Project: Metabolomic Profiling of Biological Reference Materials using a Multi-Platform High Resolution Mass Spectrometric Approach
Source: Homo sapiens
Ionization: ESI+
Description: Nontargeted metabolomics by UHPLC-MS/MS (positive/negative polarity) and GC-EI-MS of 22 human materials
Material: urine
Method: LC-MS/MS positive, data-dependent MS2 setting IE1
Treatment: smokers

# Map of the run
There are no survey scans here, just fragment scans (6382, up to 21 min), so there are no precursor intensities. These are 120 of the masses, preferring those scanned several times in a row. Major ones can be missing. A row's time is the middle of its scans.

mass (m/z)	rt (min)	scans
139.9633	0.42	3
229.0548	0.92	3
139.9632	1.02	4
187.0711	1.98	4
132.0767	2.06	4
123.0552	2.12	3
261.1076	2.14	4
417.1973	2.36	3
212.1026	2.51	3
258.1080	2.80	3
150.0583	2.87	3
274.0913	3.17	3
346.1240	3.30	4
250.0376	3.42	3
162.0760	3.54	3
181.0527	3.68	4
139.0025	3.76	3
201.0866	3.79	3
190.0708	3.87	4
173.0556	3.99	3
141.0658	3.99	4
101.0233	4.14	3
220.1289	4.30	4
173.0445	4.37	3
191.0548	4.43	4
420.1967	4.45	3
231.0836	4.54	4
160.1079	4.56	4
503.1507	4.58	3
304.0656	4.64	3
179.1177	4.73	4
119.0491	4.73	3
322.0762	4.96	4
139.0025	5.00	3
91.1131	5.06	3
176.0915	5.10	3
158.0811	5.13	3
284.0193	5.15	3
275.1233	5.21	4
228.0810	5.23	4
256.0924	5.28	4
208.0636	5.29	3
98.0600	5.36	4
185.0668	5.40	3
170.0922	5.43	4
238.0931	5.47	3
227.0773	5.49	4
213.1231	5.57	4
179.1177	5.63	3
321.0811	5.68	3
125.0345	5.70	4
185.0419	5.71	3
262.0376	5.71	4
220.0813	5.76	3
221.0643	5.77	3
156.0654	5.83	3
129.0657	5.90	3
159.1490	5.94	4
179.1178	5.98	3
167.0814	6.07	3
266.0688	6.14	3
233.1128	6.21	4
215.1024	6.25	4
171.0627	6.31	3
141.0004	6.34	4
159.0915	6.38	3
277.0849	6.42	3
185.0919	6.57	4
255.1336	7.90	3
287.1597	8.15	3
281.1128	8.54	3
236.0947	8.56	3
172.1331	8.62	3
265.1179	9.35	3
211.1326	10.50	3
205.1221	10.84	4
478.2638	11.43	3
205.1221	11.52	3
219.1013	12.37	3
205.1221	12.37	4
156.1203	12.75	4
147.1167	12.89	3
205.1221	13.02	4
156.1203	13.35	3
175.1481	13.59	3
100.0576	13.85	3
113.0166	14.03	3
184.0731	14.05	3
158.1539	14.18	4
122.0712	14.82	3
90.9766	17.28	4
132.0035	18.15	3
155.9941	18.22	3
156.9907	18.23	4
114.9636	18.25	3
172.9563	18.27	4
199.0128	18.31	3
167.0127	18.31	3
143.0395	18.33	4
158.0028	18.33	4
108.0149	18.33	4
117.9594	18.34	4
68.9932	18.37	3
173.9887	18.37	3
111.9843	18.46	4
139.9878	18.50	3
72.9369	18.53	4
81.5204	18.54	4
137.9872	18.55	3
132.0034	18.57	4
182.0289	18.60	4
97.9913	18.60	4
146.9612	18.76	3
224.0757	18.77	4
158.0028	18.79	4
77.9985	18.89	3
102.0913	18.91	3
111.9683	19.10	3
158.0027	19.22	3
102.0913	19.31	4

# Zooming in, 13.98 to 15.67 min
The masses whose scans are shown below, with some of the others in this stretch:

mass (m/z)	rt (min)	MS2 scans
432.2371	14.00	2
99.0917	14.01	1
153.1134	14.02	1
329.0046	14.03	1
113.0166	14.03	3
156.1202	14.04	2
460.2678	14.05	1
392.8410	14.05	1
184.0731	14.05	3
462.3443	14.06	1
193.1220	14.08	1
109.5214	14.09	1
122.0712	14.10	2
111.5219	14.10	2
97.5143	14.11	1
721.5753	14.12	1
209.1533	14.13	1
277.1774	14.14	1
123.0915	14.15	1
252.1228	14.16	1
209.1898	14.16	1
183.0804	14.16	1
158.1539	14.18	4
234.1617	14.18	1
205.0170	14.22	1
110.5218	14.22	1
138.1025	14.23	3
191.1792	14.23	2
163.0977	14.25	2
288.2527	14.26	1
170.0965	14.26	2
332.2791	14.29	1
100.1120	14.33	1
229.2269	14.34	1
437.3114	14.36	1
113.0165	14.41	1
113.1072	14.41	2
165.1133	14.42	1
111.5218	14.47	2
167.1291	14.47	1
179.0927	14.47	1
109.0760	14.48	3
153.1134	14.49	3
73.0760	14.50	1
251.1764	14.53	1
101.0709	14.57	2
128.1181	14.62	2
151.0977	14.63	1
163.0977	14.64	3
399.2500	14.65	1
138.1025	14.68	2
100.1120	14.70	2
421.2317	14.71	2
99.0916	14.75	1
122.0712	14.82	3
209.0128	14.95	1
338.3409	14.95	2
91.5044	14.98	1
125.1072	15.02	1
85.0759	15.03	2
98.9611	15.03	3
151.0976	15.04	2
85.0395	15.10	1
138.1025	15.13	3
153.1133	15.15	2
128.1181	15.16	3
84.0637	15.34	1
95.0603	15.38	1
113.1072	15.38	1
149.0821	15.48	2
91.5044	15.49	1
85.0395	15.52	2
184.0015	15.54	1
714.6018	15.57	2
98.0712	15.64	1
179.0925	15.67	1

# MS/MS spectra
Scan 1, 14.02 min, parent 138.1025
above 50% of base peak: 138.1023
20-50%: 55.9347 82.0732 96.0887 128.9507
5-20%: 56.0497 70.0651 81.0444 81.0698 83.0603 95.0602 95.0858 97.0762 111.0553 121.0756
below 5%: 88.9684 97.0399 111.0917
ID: Ion formula C7H12N3+; adduct and structure open.

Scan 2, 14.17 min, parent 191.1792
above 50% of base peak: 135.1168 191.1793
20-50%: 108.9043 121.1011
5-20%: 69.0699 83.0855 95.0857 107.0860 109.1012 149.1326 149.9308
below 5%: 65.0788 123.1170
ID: Ion formula C14H23+; adduct and structure open. (p = 1.00).
Assigned peaks:
- 69.0699 C5H9+ (loss of C9H14)
- 83.0855 C6H11+ (loss of C8H12)
- 95.0857 C7H11+ (loss of C7H12)
- 107.0860 C8H11+ (loss of C6H12)
- 109.1012 C8H13+ (loss of C6H10)
- 121.1011 C9H13+ (loss of C5H10)
- 135.1168 C10H15+ (loss of C4H8)
- 149.1326 C11H17+ (loss of C3H6)
- 191.1793 C14H23+ (precursor)

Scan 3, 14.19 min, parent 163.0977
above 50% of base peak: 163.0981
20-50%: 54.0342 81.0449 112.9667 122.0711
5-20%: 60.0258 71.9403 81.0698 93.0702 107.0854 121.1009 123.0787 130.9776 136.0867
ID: Ion formula C8H11N4+; adduct and structure open. (p = 1.00).
Assigned peaks:
- 54.0342 C3H4N+ (loss of C5H7N3)
- 81.0449 C4H5N2+ (loss of C4H6N2)
- 81.0698 C6H9+ (loss of C2H2N4)
- 122.0711 C6H8N3+ (loss of C2H3N)
- 123.0787 C6H9N3+•
- 136.0867 C7H10N3+ (loss of HCN)
- 163.0981 C8H11N4+ (precursor)

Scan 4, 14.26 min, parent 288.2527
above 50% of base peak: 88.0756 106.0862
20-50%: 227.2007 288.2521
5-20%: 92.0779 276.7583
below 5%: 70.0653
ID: [M+H]+ of C16H33NO3: Lauryl diethanolamide, CCCCCCCCCCCC(=O)N(CCO)CCO, or an isomer much like it. (p = 0.99). Class: Fatty Acyls.
Assigned peaks:
- 70.0653 C4H8N+
- 88.0756 C4H10NO+
- 106.0862 C4H12NO2+ (loss of C12H22O)
- 227.2007 C14H27O2+ (loss of C2H7NO)
- 288.2521 C16H34NO3+ (precursor)
Chance of each structure for C16H33NO3 [M+H]+:
- Lauryl diethanolamide, CCCCCCCCCCCC(=O)N(CCO)CCO, p=14%
- other, p=86%

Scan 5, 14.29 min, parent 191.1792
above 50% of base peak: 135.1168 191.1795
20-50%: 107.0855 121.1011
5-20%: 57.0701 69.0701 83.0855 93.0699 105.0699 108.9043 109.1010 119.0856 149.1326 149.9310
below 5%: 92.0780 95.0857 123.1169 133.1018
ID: Ion formula C14H23+; adduct and structure open. (p = 1.00).
Assigned peaks:
- 57.0701 C4H9+ (loss of C10H14)
- 69.0701 C5H9+ (loss of C9H14)
- 83.0855 C6H11+ (loss of C8H12)
- 93.0699 C7H9+ (loss of C7H14)
- 105.0699 C8H9+ (loss of C6H14)
- 107.0855 C8H11+ (loss of C6H12)
- 109.1010 C8H13+ (loss of C6H10)
- 119.0856 C9H11+ (loss of C5H12)
- 121.1011 C9H13+ (loss of C5H10)
- 135.1168 C10H15+ (loss of C4H8)
- 149.1326 C11H17+ (loss of C3H6)
- 191.1795 C14H23+ (precursor)
Chance of each structure for C14H24O [M+H-H2O]+:
- CC(C)=CC1(O)C2(C)CCC(C2)C1(C)C, p=8%
- 2-methyl-4-(2,6,6-trimethylcyclohexen-1-yl)but-3-en-2-ol, CC1=C(C=CC(C)(C)O)C(C)(C)CCC1, p=4%
- 1,2,3,3,5,6-hexamethylbicyclo[2.2.2]oct-5-en-2-ol, CC1=C(C)C2(C)CCC1C(C)(C)C2(C)O, p=3%
- other, p=85%

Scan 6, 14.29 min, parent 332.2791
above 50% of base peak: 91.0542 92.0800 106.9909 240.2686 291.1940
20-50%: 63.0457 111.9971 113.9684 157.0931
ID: Ion formula C18H38NO4+; adduct and structure open.

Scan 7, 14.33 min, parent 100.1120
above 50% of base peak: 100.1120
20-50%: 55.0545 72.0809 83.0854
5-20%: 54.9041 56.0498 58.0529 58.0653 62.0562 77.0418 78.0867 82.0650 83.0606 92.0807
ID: Ion C6H14N+, likely [M+H]+ of C6H13N; structure open. (p = 0.95). Class: Organonitrogen compounds.
Assigned peaks:
- 55.0545 C4H7+ (loss of C2H7N)
- 56.0498 C3H6N+ (loss of C3H8)
- 58.0653 C3H8N+ (loss of C3H6)
- 72.0809 C4H10N+ (loss of C2H4)
- 83.0854 C6H11+ (loss of NH3)
- 100.1120 C6H14N+ (precursor)
Chance of each structure for C6H13N [M+H]+:
- Cyclohexylamine, NC1CCCCC1, p=37%
- other, p=63%

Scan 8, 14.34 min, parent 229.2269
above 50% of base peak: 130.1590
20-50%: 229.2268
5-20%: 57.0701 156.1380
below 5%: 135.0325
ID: Ion C13H29N2O+, likely [M+H]+ of C13H28N2O; structure open. (p = 0.99).
Assigned peaks:
- 57.0701 C4H9+ (loss of C9H20N2O)
- 130.1590 C8H20N+ (loss of C5H9NO)
- 156.1380 C9H18NO+ (loss of C4H11N)
- 229.2268 C13H29N2O+ (precursor)
Chance of each structure for C13H28N2O [M+H]+:
- 1,1,3-tributylurea, CCCCNC(=O)N(CCCC)CCCC, p=28%
- other, p=72%

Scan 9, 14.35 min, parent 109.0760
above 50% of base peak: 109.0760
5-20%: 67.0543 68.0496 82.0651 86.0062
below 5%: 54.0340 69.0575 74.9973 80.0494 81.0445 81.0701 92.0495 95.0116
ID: Ion formula C6H9N2+; adduct and structure open. (p = 1.00).
Assigned peaks:
- 54.0340 C3H4N+ (loss of C3H5N)
- 67.0543 C5H7+ (loss of CH2N2)
- 68.0496 C4H6N+ (loss of C2H3N)
- 80.0494 C5H6N+ (loss of CH3N)
- 81.0445 C4H5N2+ (loss of C2H4)
- 82.0651 C5H8N+ (loss of HCN)
- 92.0495 C6H6N+ (loss of NH3)
- 109.0760 C6H9N2+ (precursor)

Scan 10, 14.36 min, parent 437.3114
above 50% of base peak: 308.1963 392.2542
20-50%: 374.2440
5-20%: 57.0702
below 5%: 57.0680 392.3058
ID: Best ion formula, uncertain: C23H41N4O4+. (p = 0.54).
Assigned peaks:
- 57.0702 C4H9+
- 308.1963 C16H26N3O3+ (loss of C7H15NO)
- 374.2440 C21H32N3O3+
- 392.2542 C21H34N3O4+ (loss of C2H7N)

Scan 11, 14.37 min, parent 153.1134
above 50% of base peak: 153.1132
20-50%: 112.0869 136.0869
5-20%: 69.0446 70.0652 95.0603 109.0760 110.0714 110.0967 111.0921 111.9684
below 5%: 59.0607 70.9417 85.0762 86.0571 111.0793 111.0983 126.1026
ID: Ion formula C7H13N4+; adduct and structure open. (p = 1.00).
Assigned peaks:
- 59.0607 C2H7N2+ (loss of C5H6N2)
- 69.0446 C3H5N2+ (loss of C4H8N2)
- 70.0652 C4H8N+ (loss of C3H5N3)
- 85.0762 C4H9N2+ (loss of C3H4N2)
- 95.0603 C5H7N2+ (loss of C2H6N2)
- 109.0760 C6H9N2+ (loss of CH4N2)
- 110.0714 C5H8N3+ (loss of C2H5N)
- 111.0921 C6H11N2+ (loss of CH2N2)
- 112.0869 C5H10N3+ (loss of C2H3N)
- 126.1026 C6H12N3+ (loss of HCN)
- 136.0869 C7H10N3+ (loss of NH3)
- 153.1132 C7H13N4+ (precursor)

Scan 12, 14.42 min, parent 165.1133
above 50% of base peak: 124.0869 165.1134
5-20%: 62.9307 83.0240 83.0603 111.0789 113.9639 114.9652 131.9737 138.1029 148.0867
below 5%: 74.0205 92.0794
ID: Ion formula C8H13N4+; adduct and structure open. (p = 1.00).
Assigned peaks:
- 83.0603 C4H7N2+ (loss of C4H6N2)
- 124.0869 C6H10N3+ (loss of C2H3N)
- 138.1029 C7H12N3+ (loss of HCN)
- 148.0867 C8H10N3+ (loss of NH3)
- 165.1134 C8H13N4+ (precursor)

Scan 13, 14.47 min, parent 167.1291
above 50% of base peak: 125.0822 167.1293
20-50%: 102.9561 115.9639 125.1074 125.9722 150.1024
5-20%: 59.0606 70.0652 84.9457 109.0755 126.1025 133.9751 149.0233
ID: Ion formula C8H15N4+; adduct and structure open. (p = 0.98).
Assigned peaks:
- 59.0606 C2H7N2+ (loss of C6H8N2)
- 70.0652 C4H8N+ (loss of C4H7N3)
- 109.0755 C6H9N2+ (loss of C2H6N2)
- 125.0822 C5H9N4+ (loss of C3H6)
- 125.1074 C7H13N2+ (loss of CH2N2)
- 126.1025 C6H12N3+ (loss of C2H3N)
- 150.1024 C8H12N3+ (loss of NH3)
- 167.1293 C8H15N4+ (precursor)

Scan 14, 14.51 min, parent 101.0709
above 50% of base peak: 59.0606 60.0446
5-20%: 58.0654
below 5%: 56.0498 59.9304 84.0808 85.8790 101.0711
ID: Ion formula C4H9N2O+; adduct and structure open. (p = 1.00).
Assigned peaks:
- 56.0498 C3H6N+ (loss of CH3NO)
- 58.0654 C3H8N+ (loss of HNCO)
- 59.0606 C2H7N2+ (loss of C2H2O)
- 60.0446 C2H6NO+ (loss of C2H3N)
- 101.0711 C4H9N2O+ (precursor)

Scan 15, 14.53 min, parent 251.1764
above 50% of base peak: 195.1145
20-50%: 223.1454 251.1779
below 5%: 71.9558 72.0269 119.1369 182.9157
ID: Best ion formula, uncertain: C12H28O3P+. (p = 0.74). Class: Organic phosphonic acids and derivatives.
Assigned peaks:
- 195.1145 C8H20O3P+ (loss of C4H8)
- 223.1454 C10H24O3P+ (loss of C2H4)
- 251.1779 C12H28O3P+ (precursor)
Chance of each structure for C12H27O3P [M+H]+:
- 1-diethoxyphosphoryloctane, CCCCCCCCP(=O)(OCC)OCC, p=13%
- other, p=87%

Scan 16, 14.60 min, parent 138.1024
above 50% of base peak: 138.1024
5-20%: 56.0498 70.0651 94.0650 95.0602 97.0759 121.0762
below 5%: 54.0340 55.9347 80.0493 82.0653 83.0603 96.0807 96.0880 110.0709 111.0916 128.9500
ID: Ion formula C7H12N3+; adduct and structure open. (p = 0.98).
Assigned peaks:
- 54.0340 C3H4N+ (loss of C4H8N2)
- 56.0498 C3H6N+ (loss of C4H6N2)
- 70.0651 C4H8N+ (loss of C3H4N2)
- 80.0493 C5H6N+ (loss of C2H6N2)
- 82.0653 C5H8N+ (loss of C2H4N2)
- 83.0603 C4H7N2+ (loss of C3H5N)
- 94.0650 C6H8N+ (loss of CH4N2)
- 95.0602 C5H7N2+ (loss of C2H5N)
- 96.0807 C6H10N+ (loss of CH2N2)
- 97.0759 C5H9N2+ (loss of C2H3N)
- 110.0709 C5H8N3+ (loss of C2H4)
- 111.0916 C6H11N2+ (loss of HCN)
- 121.0762 C7H9N2+ (loss of NH3)
- 138.1024 C7H12N3+ (precursor)

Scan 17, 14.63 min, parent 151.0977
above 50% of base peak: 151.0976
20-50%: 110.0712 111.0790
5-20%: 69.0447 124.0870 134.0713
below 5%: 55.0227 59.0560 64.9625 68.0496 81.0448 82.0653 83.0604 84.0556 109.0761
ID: Ion formula C7H11N4+; adduct and structure open. (p = 0.99).
Assigned peaks:
- 68.0496 C4H6N+ (loss of C3H5N3)
- 69.0447 C3H5N2+ (loss of C4H6N2)
- 81.0448 C4H5N2+ (loss of C3H6N2)
- 82.0653 C5H8N+ (loss of C2H3N3)
- 83.0604 C4H7N2+ (loss of C3H4N2)
- 84.0556 C3H6N3+ (loss of C4H5N)
- 109.0761 C6H9N2+ (loss of CH2N2)
- 110.0712 C5H8N3+ (loss of C2H3N)
- 124.0870 C6H10N3+ (loss of HCN)
- 134.0713 C7H8N3+ (loss of NH3)
- 151.0976 C7H11N4+ (precursor)

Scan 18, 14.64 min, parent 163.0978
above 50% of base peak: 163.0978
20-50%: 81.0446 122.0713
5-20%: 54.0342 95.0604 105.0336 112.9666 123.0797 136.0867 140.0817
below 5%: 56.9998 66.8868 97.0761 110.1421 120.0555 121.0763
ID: Ion formula C8H11N4+; adduct and structure open. (p = 1.00).
Assigned peaks:
- 54.0342 C3H4N+ (loss of C5H7N3)
- 81.0446 C4H5N2+ (loss of C4H6N2)
- 95.0604 C5H7N2+ (loss of C3H4N2)
- 97.0761 C5H9N2+ (loss of C3H2N2)
- 120.0555 C6H6N3+ (loss of C2H5N)
- 121.0763 C7H9N2+ (loss of CH2N2)
- 122.0713 C6H8N3+ (loss of C2H3N)
- 123.0797 C6H9N3+•
- 136.0867 C7H10N3+ (loss of HCN)
- 163.0978 C8H11N4+ (precursor)

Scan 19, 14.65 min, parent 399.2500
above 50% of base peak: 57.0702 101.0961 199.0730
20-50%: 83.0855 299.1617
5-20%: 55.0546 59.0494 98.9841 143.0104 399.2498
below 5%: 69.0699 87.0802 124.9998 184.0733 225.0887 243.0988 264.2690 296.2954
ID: [M+H]+ of C18H39O7P: Tri(butoxyethyl)phosphate, CCCCOCCOP(=O)(OCCOCCCC)OCCOCCCC. (p = 0.97). Class: Organic phosphoric acids and derivatives.
Assigned peaks:
- 55.0546 C4H7+
- 57.0702 C4H9+ from *CCCC
- 59.0494 C3H7O+
- 83.0855 C6H11+
- 98.9841 H4O4P+
- 101.0961 C6H13O+ from *CCOCCCC
- 143.0104 C2H8O5P+
- 199.0730 C6H16O5P+
- 299.1617 C12H28O6P+ from *OP(=O)(OCCOCCCC)OCCOCCCC
- 399.2498 C18H40O7P+ (precursor)
Chance of each structure for C18H39O7P [M+H]+:
- Tri(butoxyethyl)phosphate, CCCCOCCOP(=O)(OCCOCCCC)OCCOCCCC, p=97%
- other, p=3%

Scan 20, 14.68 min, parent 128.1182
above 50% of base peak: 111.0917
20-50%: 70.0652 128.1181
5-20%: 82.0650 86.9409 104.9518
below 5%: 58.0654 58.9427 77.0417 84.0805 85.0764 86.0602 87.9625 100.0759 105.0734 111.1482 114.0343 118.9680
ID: Ion formula C6H14N3+; adduct and structure open. (p = 1.00).
Assigned peaks:
- 70.0652 C4H8N+ (loss of C2H6N2)
- 82.0650 C5H8N+ (loss of CH6N2)
- 84.0805 C5H10N+ (loss of CH4N2)
- 111.0917 C6H11N2+ (loss of NH3)
- 128.1181 C6H14N3+ (precursor)

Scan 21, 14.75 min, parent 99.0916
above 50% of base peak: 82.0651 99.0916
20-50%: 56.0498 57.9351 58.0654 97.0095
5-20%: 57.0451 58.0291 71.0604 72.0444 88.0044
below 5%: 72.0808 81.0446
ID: Ion formula C5H11N2+; adduct and structure open. (p = 1.00).
Assigned peaks:
- 56.0498 C3H6N+ (loss of C2H5N)
- 57.0451 C2H5N2+ (loss of C3H6)
- 58.0654 C3H8N+ (loss of C2H3N)
- 71.0604 C3H7N2+ (loss of C2H4)
- 72.0808 C4H10N+ (loss of HCN)
- 82.0651 C5H8N+ (loss of NH3)
- 99.0916 C5H11N2+ (precursor)

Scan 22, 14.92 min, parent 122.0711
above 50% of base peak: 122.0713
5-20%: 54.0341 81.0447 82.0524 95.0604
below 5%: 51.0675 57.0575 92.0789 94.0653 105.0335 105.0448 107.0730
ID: Ion formula C6H8N3+; adduct and structure open. A better scan would help confirm this. (p = 0.98).
Assigned peaks:
- 54.0341 C3H4N+ (loss of C3H4N2)
- 81.0447 C4H5N2+ (loss of C2H3N)
- 95.0604 C5H7N2+ (loss of HCN)
- 105.0448 C6H5N2+ (loss of NH3)
- 122.0713 C6H8N3+ (precursor)

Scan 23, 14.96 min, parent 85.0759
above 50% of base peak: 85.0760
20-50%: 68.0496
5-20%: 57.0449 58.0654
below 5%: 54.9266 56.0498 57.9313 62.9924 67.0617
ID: Ion formula C4H9N2+; adduct and structure open. (p = 1.00).
Assigned peaks:
- 56.0498 C3H6N+ (loss of CH3N)
- 57.0449 C2H5N2+ (loss of C2H4)
- 58.0654 C3H8N+ (loss of HCN)
- 68.0496 C4H6N+ (loss of NH3)
- 85.0760 C4H9N2+ (precursor)
Chance of each structure for C4H8N2 [M+H]+:
- 4-aminobutanenitrile, N#CCCCN, p=11%
- 2-methylpropane-1,3-diimine, CC(C=N)C=N, p=4%
- other, p=85%

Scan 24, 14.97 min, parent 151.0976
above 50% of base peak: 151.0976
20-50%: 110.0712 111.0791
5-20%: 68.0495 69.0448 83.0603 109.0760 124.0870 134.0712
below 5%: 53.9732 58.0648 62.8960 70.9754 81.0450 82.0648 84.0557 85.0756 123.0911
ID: Ion formula C7H11N4+; adduct and structure open. (p = 0.99).
Assigned peaks:
- 58.0648 C3H8N+ (loss of C4H3N3)
- 68.0495 C4H6N+ (loss of C3H5N3)
- 69.0448 C3H5N2+ (loss of C4H6N2)
- 81.0450 C4H5N2+ (loss of C3H6N2)
- 82.0648 C5H8N+ (loss of C2H3N3)
- 83.0603 C4H7N2+ (loss of C3H4N2)
- 84.0557 C3H6N3+ (loss of C4H5N)
- 85.0756 C4H9N2+ (loss of C3H2N2)
- 109.0760 C6H9N2+ (loss of CH2N2)
- 110.0712 C5H8N3+ (loss of C2H3N)
- 124.0870 C6H10N3+ (loss of HCN)
- 134.0712 C7H8N3+ (loss of NH3)
- 151.0976 C7H11N4+ (precursor)

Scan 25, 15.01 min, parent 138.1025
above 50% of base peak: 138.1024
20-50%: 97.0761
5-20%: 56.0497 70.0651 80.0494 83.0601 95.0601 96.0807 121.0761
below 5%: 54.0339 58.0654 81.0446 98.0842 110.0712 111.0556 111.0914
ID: Ion formula C7H12N3+; adduct and structure open. (p = 1.00).
Assigned peaks:
- 54.0339 C3H4N+ (loss of C4H8N2)
- 56.0497 C3H6N+ (loss of C4H6N2)
- 58.0654 C3H8N+ (loss of C4H4N2)
- 70.0651 C4H8N+ (loss of C3H4N2)
- 80.0494 C5H6N+ (loss of C2H6N2)
- 81.0446 C4H5N2+ (loss of C3H7N)
- 83.0601 C4H7N2+ (loss of C3H5N)
- 95.0601 C5H7N2+ (loss of C2H5N)
- 96.0807 C6H10N+ (loss of CH2N2)
- 97.0761 C5H9N2+ (loss of C2H3N)
- 110.0712 C5H8N3+ (loss of C2H4)
- 111.0914 C6H11N2+ (loss of HCN)
- 121.0761 C7H9N2+ (loss of NH3)
- 138.1024 C7H12N3+ (precursor)

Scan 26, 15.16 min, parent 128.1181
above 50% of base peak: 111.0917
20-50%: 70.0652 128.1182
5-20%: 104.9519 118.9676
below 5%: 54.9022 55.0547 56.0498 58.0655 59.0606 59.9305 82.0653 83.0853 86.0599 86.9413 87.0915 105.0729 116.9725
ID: Ion formula C6H14N3+; adduct and structure open. (p = 1.00).
Assigned peaks:
- 70.0652 C4H8N+ (loss of C2H6N2)
- 82.0653 C5H8N+ (loss of CH6N2)
- 111.0917 C6H11N2+ (loss of NH3)
- 128.1182 C6H14N3+ (precursor)

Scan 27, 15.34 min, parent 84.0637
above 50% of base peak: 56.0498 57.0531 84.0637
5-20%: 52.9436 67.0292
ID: Ion C4H7N2+, likely [M+H]+ of C4H6N2; structure open. (p = 0.90) Class: Azoles. What was isolated is the M+1 isotope of that ion.

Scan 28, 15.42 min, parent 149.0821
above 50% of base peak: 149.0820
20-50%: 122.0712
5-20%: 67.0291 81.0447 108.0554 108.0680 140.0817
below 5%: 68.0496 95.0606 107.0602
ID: Ion formula C7H9N4+; adduct and structure open. (p = 1.00).
Assigned peaks:
- 67.0291 C3H3N2+ (loss of C4H6N2)
- 68.0496 C4H6N+ (loss of C3H3N3)
- 81.0447 C4H5N2+ (loss of C3H4N2)
- 95.0606 C5H7N2+ (loss of C2H2N2)
- 107.0602 C6H7N2+ (loss of CH2N2)
- 108.0554 C5H6N3+ (loss of C2H3N)
- 108.0680 C6H8N2+•
- 122.0712 C6H8N3+ (loss of HCN)
- 149.0820 C7H9N4+ (precursor)

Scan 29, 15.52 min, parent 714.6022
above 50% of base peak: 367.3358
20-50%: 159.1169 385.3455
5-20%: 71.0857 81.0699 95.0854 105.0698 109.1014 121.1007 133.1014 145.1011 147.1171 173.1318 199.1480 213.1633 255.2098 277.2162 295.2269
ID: Ion C45H80NO5+, likely [M+NH4]+ of C45H76O5; structure open. (p = 0.82). Class: Steroids and steroid derivatives.
Assigned peaks:
- 71.0857 C5H11+
- 81.0699 C6H9+
- 95.0854 C7H11+
- 105.0698 C8H9+
- 109.1014 C8H13+
- 121.1007 C9H13+
- 133.1014 C10H13+
- 145.1011 C11H13+
- 147.1171 C11H15+
- 159.1169 C12H15+
- 173.1318 C13H17+
- 199.1480 C15H19+
- 213.1633 C16H21+
- 255.2098 C19H27+
- 277.2162 C18H29O2+
- 295.2269 C18H31O3+
- 367.3358 C27H43+
- 385.3455 C27H45O+

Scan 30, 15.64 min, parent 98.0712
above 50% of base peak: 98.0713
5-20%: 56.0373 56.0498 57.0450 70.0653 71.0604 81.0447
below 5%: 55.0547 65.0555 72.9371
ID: Ion formula C4H8N3+; adduct and structure open. (p = 1.00).
Assigned peaks:
- 56.0498 C3H6N+ (loss of CH2N2)
- 57.0450 C2H5N2+ (loss of C2H3N)
- 71.0604 C3H7N2+ (loss of HCN)
- 81.0447 C4H5N2+ (loss of NH3)
- 98.0713 C4H8N3+ (precursor)

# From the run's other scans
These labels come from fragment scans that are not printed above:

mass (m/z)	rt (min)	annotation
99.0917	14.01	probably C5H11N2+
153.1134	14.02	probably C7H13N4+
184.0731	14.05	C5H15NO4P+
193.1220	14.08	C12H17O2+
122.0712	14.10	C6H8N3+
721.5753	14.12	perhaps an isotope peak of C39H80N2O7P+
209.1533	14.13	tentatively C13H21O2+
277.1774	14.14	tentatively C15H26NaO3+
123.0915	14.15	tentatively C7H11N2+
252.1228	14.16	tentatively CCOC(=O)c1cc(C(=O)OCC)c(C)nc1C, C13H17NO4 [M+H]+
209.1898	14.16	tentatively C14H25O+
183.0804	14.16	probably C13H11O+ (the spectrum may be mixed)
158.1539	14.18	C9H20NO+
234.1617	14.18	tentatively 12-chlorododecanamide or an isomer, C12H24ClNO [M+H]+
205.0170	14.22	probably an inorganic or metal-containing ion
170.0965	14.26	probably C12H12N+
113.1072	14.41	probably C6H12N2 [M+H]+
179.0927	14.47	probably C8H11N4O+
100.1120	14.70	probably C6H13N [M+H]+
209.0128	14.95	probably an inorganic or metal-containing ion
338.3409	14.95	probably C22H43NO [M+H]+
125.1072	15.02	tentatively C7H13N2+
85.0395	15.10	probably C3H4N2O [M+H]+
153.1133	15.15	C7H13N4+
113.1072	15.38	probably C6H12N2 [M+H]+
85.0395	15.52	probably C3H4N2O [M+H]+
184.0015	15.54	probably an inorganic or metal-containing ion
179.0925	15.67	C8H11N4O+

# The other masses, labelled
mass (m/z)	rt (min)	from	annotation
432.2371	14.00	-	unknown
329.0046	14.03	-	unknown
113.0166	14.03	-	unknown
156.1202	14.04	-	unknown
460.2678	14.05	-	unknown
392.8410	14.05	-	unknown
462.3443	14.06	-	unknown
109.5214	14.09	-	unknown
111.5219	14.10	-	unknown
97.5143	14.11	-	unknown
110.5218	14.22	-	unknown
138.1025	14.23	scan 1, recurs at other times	probably C7H12N3+ (perhaps background, or a peak's tail)
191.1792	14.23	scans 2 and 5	C14H23+
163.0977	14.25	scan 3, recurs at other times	C8H11N4+ (perhaps background, or a peak's tail)
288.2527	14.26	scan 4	Lauryl diethanolamide or an isomer, C16H33NO3 [M+H]+, usually a lab contaminant
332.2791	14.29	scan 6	probably C18H38NO4+
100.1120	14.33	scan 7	probably C6H13N [M+H]+
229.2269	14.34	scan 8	probably C13H28N2O [M+H]+
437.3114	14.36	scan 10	tentatively C23H41N4O4+
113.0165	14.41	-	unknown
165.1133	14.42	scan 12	C8H13N4+
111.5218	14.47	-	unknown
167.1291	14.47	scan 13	C8H15N4+
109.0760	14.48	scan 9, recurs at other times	C6H9N2+ (perhaps background, or a peak's tail)
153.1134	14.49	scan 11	C7H13N4+
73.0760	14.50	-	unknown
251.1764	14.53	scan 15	tentatively C12H28O3P+
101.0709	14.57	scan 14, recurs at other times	C4H9N2O+ (perhaps background, or a peak's tail)
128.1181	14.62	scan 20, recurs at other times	C6H14N3+ (perhaps background, or a peak's tail)
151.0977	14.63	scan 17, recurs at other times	C7H11N4+ (perhaps background, or a peak's tail)
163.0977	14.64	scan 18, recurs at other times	C8H11N4+ (perhaps background, or a peak's tail)
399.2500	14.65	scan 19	Tri(butoxyethyl)phosphate, C18H39O7P [M+H]+, usually a lab contaminant
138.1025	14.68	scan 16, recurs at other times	C7H12N3+ (perhaps background, or a peak's tail)
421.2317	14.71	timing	probably [M+Na]+ of the molecule that gives 399.2500 (Tri(butoxyethyl)phosphate), usually a lab contaminant
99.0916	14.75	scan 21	C5H11N2+
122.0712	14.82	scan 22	probably C6H8N3+
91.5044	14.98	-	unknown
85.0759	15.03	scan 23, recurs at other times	C4H9N2+ (perhaps background, or a peak's tail)
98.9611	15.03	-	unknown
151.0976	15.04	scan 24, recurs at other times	C7H11N4+ (perhaps background, or a peak's tail)
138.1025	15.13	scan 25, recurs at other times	C7H12N3+ (perhaps background, or a peak's tail)
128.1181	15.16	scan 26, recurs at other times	C6H14N3+ (perhaps background, or a peak's tail)
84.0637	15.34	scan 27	perhaps an isotope peak of C4H7N2+
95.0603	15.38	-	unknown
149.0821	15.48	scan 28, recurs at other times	C7H9N4+ (perhaps background, or a peak's tail)
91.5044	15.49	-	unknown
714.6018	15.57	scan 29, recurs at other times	probably C45H76O5 [M+NH4]+ (perhaps background, or a peak's tail)
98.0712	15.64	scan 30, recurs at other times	C4H8N3+ (perhaps background, or a peak's tail)

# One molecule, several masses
- At 14.65 min, 2 masses probably come from one molecule, Tri(butoxyethyl)phosphate (C18H39O7P), usually a lab contaminant: 399.2500 [M+H]+ and 421.2317 [M+Na]+.